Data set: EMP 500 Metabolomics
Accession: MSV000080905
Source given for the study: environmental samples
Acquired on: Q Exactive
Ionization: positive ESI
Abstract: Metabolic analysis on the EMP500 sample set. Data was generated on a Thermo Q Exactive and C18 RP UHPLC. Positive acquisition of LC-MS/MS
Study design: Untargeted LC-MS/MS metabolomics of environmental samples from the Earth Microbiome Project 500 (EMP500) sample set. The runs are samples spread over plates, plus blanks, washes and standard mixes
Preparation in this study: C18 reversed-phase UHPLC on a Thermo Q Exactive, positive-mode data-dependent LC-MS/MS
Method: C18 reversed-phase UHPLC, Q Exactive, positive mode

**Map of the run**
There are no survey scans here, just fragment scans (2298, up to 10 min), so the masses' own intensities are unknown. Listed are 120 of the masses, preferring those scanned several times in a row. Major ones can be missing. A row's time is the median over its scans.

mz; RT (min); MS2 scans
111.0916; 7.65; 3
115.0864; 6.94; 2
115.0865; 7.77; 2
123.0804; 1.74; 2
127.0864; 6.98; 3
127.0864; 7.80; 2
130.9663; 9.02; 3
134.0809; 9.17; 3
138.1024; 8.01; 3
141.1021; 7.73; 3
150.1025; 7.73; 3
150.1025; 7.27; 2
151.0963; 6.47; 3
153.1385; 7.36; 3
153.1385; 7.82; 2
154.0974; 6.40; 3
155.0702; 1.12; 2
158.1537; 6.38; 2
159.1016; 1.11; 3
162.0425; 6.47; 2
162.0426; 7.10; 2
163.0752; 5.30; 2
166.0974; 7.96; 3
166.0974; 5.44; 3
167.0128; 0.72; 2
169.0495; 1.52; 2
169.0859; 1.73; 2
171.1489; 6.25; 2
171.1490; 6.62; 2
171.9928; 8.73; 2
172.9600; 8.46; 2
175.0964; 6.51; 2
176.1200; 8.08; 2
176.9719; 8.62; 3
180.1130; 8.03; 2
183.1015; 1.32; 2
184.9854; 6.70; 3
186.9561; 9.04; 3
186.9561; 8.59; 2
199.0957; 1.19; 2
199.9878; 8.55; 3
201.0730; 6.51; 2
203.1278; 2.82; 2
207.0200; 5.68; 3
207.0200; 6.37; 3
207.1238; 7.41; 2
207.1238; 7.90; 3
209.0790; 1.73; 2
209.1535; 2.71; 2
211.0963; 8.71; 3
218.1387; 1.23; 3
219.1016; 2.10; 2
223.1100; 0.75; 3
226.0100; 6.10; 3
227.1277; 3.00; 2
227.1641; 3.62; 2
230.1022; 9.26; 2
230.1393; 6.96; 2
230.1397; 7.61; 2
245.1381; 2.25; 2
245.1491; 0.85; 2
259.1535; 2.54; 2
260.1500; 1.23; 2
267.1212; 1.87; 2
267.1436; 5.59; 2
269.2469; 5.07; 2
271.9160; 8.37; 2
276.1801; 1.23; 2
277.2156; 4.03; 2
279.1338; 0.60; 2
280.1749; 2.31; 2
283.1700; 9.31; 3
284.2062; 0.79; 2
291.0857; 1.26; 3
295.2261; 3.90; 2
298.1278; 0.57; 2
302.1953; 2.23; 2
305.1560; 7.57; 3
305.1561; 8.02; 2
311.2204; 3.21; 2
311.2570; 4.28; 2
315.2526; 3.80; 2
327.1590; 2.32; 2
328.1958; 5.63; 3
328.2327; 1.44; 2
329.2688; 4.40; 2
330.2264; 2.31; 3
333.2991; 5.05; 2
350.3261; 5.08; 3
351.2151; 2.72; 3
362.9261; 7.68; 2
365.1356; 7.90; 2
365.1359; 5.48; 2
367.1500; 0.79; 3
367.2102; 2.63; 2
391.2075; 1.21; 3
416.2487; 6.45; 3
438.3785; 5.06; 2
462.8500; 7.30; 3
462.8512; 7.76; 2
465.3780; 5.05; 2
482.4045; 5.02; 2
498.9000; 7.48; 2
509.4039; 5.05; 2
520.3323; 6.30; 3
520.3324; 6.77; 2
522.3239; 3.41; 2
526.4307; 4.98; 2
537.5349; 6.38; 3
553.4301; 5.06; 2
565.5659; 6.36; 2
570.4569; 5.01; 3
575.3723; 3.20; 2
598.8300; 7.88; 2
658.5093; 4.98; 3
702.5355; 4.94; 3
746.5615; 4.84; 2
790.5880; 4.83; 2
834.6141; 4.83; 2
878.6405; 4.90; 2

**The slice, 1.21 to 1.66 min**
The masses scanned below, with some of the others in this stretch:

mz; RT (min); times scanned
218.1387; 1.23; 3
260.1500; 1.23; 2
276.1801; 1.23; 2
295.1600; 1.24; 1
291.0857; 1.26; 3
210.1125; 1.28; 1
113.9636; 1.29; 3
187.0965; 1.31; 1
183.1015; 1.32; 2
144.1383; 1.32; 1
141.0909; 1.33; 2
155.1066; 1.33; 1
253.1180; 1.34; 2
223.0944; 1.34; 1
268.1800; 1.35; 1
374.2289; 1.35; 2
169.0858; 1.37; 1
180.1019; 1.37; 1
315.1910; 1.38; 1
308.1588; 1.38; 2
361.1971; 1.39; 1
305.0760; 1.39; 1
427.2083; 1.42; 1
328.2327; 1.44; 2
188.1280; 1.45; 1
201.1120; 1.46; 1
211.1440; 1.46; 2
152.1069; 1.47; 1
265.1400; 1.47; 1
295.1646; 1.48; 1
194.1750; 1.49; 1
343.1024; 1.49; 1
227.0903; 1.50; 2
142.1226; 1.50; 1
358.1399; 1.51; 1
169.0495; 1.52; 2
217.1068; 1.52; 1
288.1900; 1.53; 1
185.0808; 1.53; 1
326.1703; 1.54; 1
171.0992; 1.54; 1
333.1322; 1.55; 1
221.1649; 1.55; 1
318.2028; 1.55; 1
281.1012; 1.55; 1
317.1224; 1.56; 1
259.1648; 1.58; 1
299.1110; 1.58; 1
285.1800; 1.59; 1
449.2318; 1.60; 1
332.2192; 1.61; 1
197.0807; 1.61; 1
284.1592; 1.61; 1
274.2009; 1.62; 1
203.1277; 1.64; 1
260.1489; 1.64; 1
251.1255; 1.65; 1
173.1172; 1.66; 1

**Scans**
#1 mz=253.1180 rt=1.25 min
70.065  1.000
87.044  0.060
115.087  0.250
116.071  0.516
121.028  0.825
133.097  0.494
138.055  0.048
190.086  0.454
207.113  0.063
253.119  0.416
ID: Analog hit: Madurastatin B2 | O=C(NC(CO)C(=O)O)c1ccccc1O | [M+CH3CN+H]+ | delta -13.9793 | +H2 -O. 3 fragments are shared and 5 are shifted. That gives C10H13NO4 ([M+CH3CN+H]+). The formula is firmer than the structure.
Peak formulas, by exact mass: 253.119: C12H17N2O4+ precursor; 190.086: C11H12NO2+; 138.055: C7H8NO2+; 133.097: C5H13N2O2+; 121.028: C7H5O2+; 116.071: C5H10NO2+; 70.065: C4H8N+

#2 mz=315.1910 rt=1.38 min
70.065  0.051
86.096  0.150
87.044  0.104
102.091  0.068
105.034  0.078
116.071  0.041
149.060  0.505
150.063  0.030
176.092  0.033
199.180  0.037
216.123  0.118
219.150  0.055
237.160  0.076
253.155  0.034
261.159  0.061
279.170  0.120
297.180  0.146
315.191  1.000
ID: Composition C15H27N2O5+; not identified further.
Peak formulas, by exact mass: 315.191: C15H27N2O5+ precursor; 297.180: C15H25N2O4+; 279.170: C15H23N2O3+; 261.159: C15H21N2O2+; 253.155: C13H21N2O3+; 237.160: C13H21N2O2+; 219.150: C13H19N2O+; 216.123: C10H18NO4+; 199.180: C11H23N2O+; 176.092: C7H14NO4+; 149.060: C9H9O2+; 116.071: C5H10NO2+; 105.034: C7H5O+; 102.091: C5H12NO+; 87.044: C4H7O2+; 86.096: C5H12N+; 70.065: C4H8N+

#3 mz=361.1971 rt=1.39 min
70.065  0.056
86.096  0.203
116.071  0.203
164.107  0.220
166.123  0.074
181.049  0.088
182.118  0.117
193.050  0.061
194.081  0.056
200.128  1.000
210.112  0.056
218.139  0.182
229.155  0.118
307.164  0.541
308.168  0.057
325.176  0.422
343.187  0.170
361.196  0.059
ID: Likely formula C16H28N2O7 ([M+H]+, ion C16H29N2O7+). Likely class: Carboxylic acids and derivatives.
Peak formulas, by exact mass: 361.196: C16H29N2O7+ precursor; 343.187: C16H27N2O6+; 325.176: C16H25N2O5+; 307.164: C16H23N2O4+; 229.155: C11H21N2O3+; 218.139: C10H20NO4+; 210.112: C11H16NO3+; 200.128: C10H18NO3+; 194.081: C10H12NO3+; 193.050: C10H9O4+; 182.118: C10H16NO2+; 181.049: C9H9O4+; 166.123: C10H16NO+; 164.107: C10H14NO+; 116.071: C5H10NO2+; 86.096: C5H12N+; 70.065: C4H8N+

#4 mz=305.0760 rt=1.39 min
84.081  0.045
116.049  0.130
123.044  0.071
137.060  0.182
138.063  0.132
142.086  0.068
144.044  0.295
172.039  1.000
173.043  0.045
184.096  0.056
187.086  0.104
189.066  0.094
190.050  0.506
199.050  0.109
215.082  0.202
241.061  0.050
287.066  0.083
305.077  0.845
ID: Likely formula C14H12N2O6 ([M+H]+, ion C14H13N2O6+). Likely class: Carboxylic acids and derivatives.
Peak formulas, by exact mass: 305.077: C14H13N2O6+ precursor; 287.066: C14H11N2O5+; 241.061: C13H9N2O3+; 215.082: C12H11N2O2+; 199.050: C11H7N2O2+; 190.050: C10H8NO3+; 189.066: C10H9N2O2+; 187.086: C11H11N2O+; 172.039: C10H6NO2+; 144.044: C9H6NO+; 137.060: C8H9O2+; 123.044: C7H7O2+; 116.049: C8H6N+
Possible structures for C14H12N2O6 [M+H]+ (probability): 17% 2-(2-oxo-1,2-dihydroquinoline-4-carboxamido)succinic acid, O=C(O)CC(NC(=O)c1cc(O)nc2ccccc12)C(=O)O; 83% not listed

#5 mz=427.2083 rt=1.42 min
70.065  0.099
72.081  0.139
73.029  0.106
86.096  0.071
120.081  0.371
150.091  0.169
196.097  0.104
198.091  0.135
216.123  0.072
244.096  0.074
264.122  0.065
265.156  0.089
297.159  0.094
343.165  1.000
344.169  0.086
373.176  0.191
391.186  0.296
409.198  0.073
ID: Likely formula C20H30N2O8 ([M+H]+, ion C20H31N2O8+). Likely class: Carboxylic acids and derivatives.
Peak formulas, by exact mass: 409.198: C20H29N2O7+; 391.186: C20H27N2O6+; 373.176: C20H25N2O5+; 343.165: C19H23N2O4+; 297.159: C18H21N2O2+; 265.156: C14H21N2O3+; 264.122: C14H18NO4+; 216.123: C10H18NO4+; 198.091: C13H12NO+; 196.097: C10H14NO3+; 150.091: C9H12NO+; 120.081: C8H10N+; 86.096: C5H12N+; 73.029: C3H5O2+; 72.081: C4H10N+; 70.065: C4H8N+
Possible structures for C20H30N2O8 [M+H]+ (probability): 13% CC(C)C(NC(=O)C(Cc1ccccc1)NCC(=O)C(O)C(O)C(O)CO)C(=O)O (in silico); 87% not listed

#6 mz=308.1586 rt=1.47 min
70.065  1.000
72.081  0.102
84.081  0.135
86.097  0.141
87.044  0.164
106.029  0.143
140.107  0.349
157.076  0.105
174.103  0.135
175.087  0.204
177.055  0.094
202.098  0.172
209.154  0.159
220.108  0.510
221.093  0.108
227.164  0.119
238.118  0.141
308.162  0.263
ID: Likely formula C15H21N3O4 ([M+H]+, ion C15H22N3O4+).
Peak formulas, by exact mass: 308.162: C15H22N3O4+ precursor; 238.118: C11H16N3O3+; 221.093: C11H13N2O3+; 220.108: C11H14N3O2+; 209.154: C13H21O2+; 202.098: C11H12N3O+; 177.055: C10H9O3+; 175.087: C10H11N2O+; 174.103: C10H12N3+; 157.076: C10H9N2+; 140.107: C8H14NO+; 106.029: C6H4NO+; 87.044: C4H7O2+; 86.097: C5H12N+; 84.081: C5H10N+; 72.081: C4H10N+; 70.065: C4H8N+

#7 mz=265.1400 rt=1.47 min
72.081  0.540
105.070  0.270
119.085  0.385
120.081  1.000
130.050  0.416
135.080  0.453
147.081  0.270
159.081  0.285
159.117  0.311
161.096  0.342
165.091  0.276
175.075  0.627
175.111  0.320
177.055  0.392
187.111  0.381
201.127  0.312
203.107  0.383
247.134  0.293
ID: Low-mass fragments fit 130.050 C5H8NO3+, 72.081 C4H10N+.

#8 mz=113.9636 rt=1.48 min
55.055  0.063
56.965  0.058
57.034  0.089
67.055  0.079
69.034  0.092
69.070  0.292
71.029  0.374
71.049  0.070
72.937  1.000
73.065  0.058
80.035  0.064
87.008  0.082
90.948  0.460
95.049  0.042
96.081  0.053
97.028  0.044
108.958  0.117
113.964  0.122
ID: Reads as iron adduct ion (FeC2H4NO+).

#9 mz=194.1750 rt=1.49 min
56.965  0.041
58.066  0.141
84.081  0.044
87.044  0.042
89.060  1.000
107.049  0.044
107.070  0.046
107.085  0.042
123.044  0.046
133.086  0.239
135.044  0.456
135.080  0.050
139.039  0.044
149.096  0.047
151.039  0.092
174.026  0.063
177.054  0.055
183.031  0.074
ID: Ion formula probably C9H24NO3+. The call may need more than this one scan.
Peak formulas, by exact mass: 107.070: C4H11O3+; 89.060: C4H9O2+; 87.044: C4H7O2+

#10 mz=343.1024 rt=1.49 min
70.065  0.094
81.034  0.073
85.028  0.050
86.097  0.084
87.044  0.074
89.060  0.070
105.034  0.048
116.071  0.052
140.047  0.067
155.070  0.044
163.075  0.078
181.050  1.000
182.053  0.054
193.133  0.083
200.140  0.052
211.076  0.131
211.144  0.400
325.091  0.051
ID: Likely formula C15H18O9 ([M+H]+, ion C15H19O9+).
Peak formulas, by exact mass: 325.091: C15H17O8+; 211.076: C14H11O2+; 181.050: C9H9O4+; 163.075: C10H11O2+; 155.070: C8H11O3+; 105.034: C7H5O+; 89.060: C4H9O2+; 87.044: C4H7O2+; 85.028: C4H5O2+; 81.034: C5H5O+

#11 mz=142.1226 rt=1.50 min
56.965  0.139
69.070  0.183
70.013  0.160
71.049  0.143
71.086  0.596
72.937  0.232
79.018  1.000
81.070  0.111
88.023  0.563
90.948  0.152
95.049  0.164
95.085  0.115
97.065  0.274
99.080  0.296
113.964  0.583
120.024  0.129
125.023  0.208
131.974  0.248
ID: Composition C8H16NO+; not identified further. Possibly formed in the source. Much of the strong signal is not assigned to this ion.

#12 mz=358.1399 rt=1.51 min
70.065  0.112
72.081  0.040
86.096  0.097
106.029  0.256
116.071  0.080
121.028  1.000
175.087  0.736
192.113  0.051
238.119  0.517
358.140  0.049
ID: Likely formula C18H19N3O5 ([M+H]+, ion C18H20N3O5+).
Peak formulas, by exact mass: 358.140: C18H20N3O5+ precursor; 238.119: C11H16N3O3+; 192.113: C10H14N3O+; 175.087: C10H11N2O+; 121.028: C7H5O2+; 116.071: C5H10NO2+; 106.029: C6H4NO+; 86.096: C5H12N+; 72.081: C4H10N+; 70.065: C4H8N+

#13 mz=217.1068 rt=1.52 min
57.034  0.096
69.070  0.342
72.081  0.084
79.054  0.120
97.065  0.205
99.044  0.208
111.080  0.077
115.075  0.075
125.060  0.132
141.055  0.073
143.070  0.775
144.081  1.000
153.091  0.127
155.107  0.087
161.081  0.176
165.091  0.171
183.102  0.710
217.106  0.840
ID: Likely formula C10H16O5 ([M+H]+, ion C10H17O5+).
Peak formulas, by exact mass: 217.106: C10H17O5+ precursor; 161.081: C7H13O4+; 155.107: C9H15O2+; 153.091: C9H13O2+; 143.070: C7H11O3+; 141.055: C7H9O3+; 125.060: C7H9O2+; 115.075: C6H11O2+; 111.080: C7H11O+; 99.044: C5H7O2+; 97.065: C6H9O+; 79.054: C6H7+; 69.070: C5H9+; 57.034: C3H5O+

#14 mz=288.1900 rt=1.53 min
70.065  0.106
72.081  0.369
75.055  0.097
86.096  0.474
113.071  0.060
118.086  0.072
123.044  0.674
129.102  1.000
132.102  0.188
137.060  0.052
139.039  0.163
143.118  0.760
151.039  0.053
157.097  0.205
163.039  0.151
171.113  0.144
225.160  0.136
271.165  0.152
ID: Likely formula C13H25N3O4 ([M+H]+, ion C13H26N3O4+).
Peak formulas, by exact mass: 271.165: C13H23N2O4+; 225.160: C12H21N2O2+; 171.113: C8H15N2O2+; 157.097: C7H13N2O2+; 151.039: C8H7O3+; 143.118: C7H15N2O+; 139.039: C7H7O3+; 137.060: C8H9O2+; 132.102: C6H14NO2+; 129.102: C6H13N2O+; 123.044: C7H7O2+; 118.086: C5H12NO2+; 113.071: C5H9N2O+; 86.096: C5H12N+; 75.055: C2H7N2O+; 72.081: C4H10N+; 70.065: C4H8N+

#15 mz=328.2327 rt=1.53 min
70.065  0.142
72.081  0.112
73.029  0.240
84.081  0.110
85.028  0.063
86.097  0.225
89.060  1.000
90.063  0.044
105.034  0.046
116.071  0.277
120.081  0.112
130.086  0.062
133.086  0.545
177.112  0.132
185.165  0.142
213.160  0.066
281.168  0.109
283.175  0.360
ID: Ion formula probably C14H34NO7+.
Peak formulas, by exact mass: 283.175: C12H27O7+; 177.112: C8H17O4+; 133.086: C6H13O3+; 105.034: C7H5O+; 89.060: C4H9O2+; 85.028: C4H5O2+; 73.029: C3H5O2+

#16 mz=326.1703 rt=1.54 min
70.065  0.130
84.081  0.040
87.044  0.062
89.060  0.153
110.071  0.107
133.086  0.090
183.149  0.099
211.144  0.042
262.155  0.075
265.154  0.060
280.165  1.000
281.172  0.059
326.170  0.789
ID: Likely formula C15H23N3O5 ([M+H]+, ion C15H24N3O5+).
Peak formulas, by exact mass: 326.170: C15H24N3O5+ precursor; 280.165: C14H22N3O3+; 265.154: C14H21N2O3+; 262.155: C14H20N3O2+; 211.144: C11H19N2O2+; 183.149: C10H19N2O+; 133.086: C6H13O3+; 110.071: C5H8N3+; 89.060: C4H9O2+; 87.044: C4H7O2+; 84.081: C5H10N+; 70.065: C4H8N+

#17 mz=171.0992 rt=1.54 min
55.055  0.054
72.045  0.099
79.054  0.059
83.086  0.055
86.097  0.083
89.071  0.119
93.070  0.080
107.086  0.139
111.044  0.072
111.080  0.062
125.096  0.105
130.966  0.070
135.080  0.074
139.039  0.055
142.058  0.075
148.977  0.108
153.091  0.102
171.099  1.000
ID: Low-mass fragments fit 111.044 C6H7O2+.

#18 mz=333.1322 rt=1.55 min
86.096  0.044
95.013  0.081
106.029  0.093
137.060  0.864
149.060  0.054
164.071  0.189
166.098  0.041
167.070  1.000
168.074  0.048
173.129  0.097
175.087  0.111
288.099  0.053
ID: Ion formula probably C18H21O6+. A better scan would help confirm this.
Peak formulas, by exact mass: 167.070: C9H11O3+; 149.060: C9H9O2+; 137.060: C8H9O2+; 95.013: C5H3O2+

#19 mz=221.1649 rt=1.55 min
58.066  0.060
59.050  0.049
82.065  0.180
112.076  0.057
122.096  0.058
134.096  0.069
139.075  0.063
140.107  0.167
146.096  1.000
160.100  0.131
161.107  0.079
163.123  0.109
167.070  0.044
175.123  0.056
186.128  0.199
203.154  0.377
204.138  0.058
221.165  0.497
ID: Likely formula C13H20N2O ([M+H]+, ion C13H21N2O+).
Peak formulas, by exact mass: 221.165: C13H21N2O+ precursor; 204.138: C13H18NO+; 203.154: C13H19N2+; 186.128: C13H16N+; 175.123: C11H15N2+; 163.123: C10H15N2+; 161.107: C10H13N2+; 160.100: C10H12N2+•; 146.096: C10H12N+; 140.107: C8H14NO+; 134.096: C9H12N+; 122.096: C8H12N+; 112.076: C6H10NO+; 82.065: C5H8N+; 59.050: C3H7O+; 58.066: C3H8N+

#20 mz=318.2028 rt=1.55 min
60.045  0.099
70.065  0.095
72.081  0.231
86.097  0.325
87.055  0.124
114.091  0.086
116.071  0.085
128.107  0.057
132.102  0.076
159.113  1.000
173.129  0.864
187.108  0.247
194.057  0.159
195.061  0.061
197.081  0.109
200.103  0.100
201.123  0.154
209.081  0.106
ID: Likely formula C14H27N3O5 ([M+H]+, ion C14H28N3O5+).
Peak formulas, by exact mass: 201.123: C9H17N2O3+; 200.103: C8H14N3O3+; 187.108: C8H15N2O3+; 173.129: C8H17N2O2+; 159.113: C7H15N2O2+; 132.102: C6H14NO2+; 128.107: C7H14NO+; 116.071: C5H10NO2+; 114.091: C6H12NO+; 87.055: C3H7N2O+; 86.097: C5H12N+; 72.081: C4H10N+; 70.065: C4H8N+; 60.045: C2H6NO+
Possible structures for C14H27N3O5 [M+H]+ (probability): 20% Ser-Val-Ile, CCC(C)C(NC(=O)C(NC(=O)C(N)CO)C(C)C)C(=O)O; 15% Ser-Val-Leu, CC(C)CC(NC(=O)C(NC(=O)C(N)CO)C(C)C)C(=O)O; 7% Ser-Leu-Val, CC(C)CC(NC(=O)C(N)CO)C(=O)NC(C(=O)O)C(C)C; 58% not listed

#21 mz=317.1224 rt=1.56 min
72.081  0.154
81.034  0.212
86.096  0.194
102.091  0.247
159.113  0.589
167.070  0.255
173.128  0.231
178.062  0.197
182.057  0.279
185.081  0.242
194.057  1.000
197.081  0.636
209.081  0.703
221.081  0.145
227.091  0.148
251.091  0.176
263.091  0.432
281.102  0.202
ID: Losses from the precursor: 2 H2O to 281.102, 3 H2O to 263.091, C5H8O4 to 185.081. Low-mass fragments fit 86.096 C5H12N+, 81.034 C5H5O+, 72.081 C4H10N+.

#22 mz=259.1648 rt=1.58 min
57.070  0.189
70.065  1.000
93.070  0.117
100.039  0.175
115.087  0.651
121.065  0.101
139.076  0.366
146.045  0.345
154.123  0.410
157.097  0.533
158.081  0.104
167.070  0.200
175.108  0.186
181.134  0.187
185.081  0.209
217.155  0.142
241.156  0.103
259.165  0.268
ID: Likely formula C12H22N2O4 ([M+H]+, ion C12H23N2O4+).
Peak formulas, by exact mass: 259.165: C12H23N2O4+ precursor; 241.156: C12H21N2O3+; 217.155: C10H21N2O3+; 185.081: C9H13O4+; 181.134: C10H17N2O+; 175.108: C7H15N2O3+; 167.070: C9H11O3+; 158.081: C7H12NO3+; 157.097: C7H13N2O2+; 154.123: C9H16NO+; 146.045: C5H8NO4+; 139.076: C8H11O2+; 121.065: C8H9O+; 115.087: C5H11N2O+; 100.039: C4H6NO2+; 93.070: C7H9+; 70.065: C4H8N+; 57.070: C4H9+

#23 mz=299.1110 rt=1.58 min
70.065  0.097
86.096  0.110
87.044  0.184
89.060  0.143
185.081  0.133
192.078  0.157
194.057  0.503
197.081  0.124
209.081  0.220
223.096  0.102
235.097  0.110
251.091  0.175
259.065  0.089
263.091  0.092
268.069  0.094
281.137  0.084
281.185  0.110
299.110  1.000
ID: Losses from the precursor: CH5N to 268.069, 2 H2O to 263.091. Low-mass fragments fit 89.060 C4H9O2+, 87.044 C4H7O2+, 86.096 C5H12N+, 70.065 C4H8N+. Commonly read as 89.060 (polyethylene glycol unit), 86.096 (leucine or isoleucine immonium), 70.065 (proline immonium), though other structures fit.

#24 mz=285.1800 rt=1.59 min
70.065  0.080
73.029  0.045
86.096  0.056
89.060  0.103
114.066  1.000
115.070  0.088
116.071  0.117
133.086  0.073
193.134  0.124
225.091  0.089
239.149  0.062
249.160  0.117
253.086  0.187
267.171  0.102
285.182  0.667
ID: Composition C14H25N2O4+; not identified further. A better scan would help confirm this.

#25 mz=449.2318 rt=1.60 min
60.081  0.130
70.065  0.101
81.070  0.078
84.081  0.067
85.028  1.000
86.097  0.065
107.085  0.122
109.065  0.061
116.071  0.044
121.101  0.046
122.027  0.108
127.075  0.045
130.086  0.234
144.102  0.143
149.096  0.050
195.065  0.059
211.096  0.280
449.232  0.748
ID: Low-mass fragments fit 144.102 C7H14NO2+, 107.085 C8H11+, 86.097 C5H12N+, 85.028 C4H5O2+, 84.081 C5H10N+, 81.070 C6H9+, 70.065 C4H8N+, 60.081 C3H10N+. Commonly read as 85.028 (the acylcarnitine marker), though other structures fit. Candidate ion formulas, none certain: C20H37N2O7S+, score 0.21.

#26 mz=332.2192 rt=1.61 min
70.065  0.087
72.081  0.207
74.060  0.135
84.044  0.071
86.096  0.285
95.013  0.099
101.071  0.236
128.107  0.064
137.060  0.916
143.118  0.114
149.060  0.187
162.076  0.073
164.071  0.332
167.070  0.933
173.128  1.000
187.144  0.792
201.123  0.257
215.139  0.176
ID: Likely formula C15H29N3O5 ([M+H]+, ion C15H30N3O5+).
Peak formulas, by exact mass: 215.139: C10H19N2O3+; 201.123: C9H17N2O3+; 187.144: C9H19N2O2+; 173.128: C8H17N2O2+; 167.070: C9H11O3+; 164.071: C9H10NO2+; 162.076: C6H12NO4+; 149.060: C9H9O2+; 143.118: C7H15N2O+; 137.060: C8H9O2+; 128.107: C7H14NO+; 101.071: C4H9N2O+; 95.013: C5H3O2+; 86.096: C5H12N+; 84.044: C4H6NO+; 74.060: C3H8NO+; 72.081: C4H10N+; 70.065: C4H8N+
Possible structures for C15H29N3O5 [M+H]+ (probability): 16% Thr-Val-Leu, CC(C)CC(NC(=O)C(NC(=O)C(N)C(C)O)C(C)C)C(=O)O; 9% Thr-Val-Ile, CCC(C)C(NC(=O)C(NC(=O)C(N)C(C)O)C(C)C)C(=O)O; 75% not listed

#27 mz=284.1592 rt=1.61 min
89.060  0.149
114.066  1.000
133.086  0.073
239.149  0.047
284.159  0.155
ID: Low-mass fragments fit 89.060 C4H9O2+. Candidate ion formulas, none certain: C13H22N3O4+, score 0.46.

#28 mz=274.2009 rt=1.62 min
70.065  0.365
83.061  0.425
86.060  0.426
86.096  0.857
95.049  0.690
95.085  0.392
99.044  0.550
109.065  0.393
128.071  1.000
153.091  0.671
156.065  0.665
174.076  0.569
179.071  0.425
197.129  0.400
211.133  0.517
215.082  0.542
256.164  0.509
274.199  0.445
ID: Ion formula probably C14H28NO4+.
Peak formulas, by exact mass: 274.199: C14H28NO4+ precursor; 211.133: C12H19O3+; 174.076: C7H12NO4+; 128.071: C6H10NO2+; 109.065: C7H9O+; 99.044: C5H7O2+; 95.085: C7H11+; 95.049: C6H7O+; 86.096: C5H12N+; 86.060: C4H8NO+; 70.065: C4H8N+

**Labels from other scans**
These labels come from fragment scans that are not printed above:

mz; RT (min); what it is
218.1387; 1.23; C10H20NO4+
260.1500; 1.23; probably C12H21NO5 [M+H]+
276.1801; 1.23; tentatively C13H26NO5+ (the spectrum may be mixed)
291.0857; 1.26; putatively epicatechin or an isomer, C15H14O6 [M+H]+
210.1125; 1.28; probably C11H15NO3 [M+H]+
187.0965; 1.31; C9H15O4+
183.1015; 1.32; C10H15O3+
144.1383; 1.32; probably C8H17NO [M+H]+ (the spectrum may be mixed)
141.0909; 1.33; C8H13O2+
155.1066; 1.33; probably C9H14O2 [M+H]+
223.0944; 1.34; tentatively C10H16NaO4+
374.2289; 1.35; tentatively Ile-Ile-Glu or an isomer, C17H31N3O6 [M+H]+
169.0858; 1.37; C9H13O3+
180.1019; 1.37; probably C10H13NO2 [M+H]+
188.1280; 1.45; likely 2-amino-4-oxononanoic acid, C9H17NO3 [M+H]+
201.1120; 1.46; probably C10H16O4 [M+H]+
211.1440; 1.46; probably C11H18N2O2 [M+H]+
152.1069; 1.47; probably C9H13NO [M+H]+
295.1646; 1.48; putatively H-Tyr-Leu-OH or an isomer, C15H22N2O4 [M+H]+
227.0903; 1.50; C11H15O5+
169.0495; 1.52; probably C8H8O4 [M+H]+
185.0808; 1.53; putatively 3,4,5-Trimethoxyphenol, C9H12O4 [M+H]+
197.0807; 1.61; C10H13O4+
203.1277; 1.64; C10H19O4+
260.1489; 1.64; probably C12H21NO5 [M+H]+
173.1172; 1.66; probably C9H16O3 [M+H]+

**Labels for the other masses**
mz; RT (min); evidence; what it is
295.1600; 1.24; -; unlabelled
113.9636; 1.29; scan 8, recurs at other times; probably an iron adduct ion (perhaps background, or a peak's tail)
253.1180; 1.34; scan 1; probably C10H13NO4 [M+CH3CN+H]+
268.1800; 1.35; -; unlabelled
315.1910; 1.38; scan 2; C15H27N2O5+
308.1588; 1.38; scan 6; probably C15H21N3O4 [M+H]+
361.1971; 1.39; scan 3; probably C16H28N2O7 [M+H]+
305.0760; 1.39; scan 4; probably C14H12N2O6 [M+H]+
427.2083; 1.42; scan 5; probably C20H30N2O8 [M+H]+
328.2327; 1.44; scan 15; tentatively C14H34NO7+
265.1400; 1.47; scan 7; unlabelled
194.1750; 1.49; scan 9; tentatively C9H24NO3+
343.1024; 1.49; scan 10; probably C15H18O9 [M+H]+
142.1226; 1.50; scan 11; probably C8H16NO+ (the spectrum may be mixed)
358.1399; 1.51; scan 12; probably C18H19N3O5 [M+H]+
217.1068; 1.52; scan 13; probably C10H16O5 [M+H]+
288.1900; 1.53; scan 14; probably C13H25N3O4 [M+H]+
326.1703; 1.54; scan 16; probably C15H23N3O5 [M+H]+
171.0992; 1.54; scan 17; unlabelled
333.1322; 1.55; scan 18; tentatively C18H21O6+
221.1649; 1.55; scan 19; probably C13H20N2O [M+H]+
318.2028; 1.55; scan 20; probably C14H27N3O5 [M+H]+
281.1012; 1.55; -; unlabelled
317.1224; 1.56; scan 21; unlabelled
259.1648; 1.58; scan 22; probably C12H22N2O4 [M+H]+
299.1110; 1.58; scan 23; unlabelled
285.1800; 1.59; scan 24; probably C14H25N2O4+
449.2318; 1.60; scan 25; unlabelled
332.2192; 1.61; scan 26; probably C15H29N3O5 [M+H]+
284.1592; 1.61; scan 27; unlabelled
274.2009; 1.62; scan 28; tentatively C14H28NO4+
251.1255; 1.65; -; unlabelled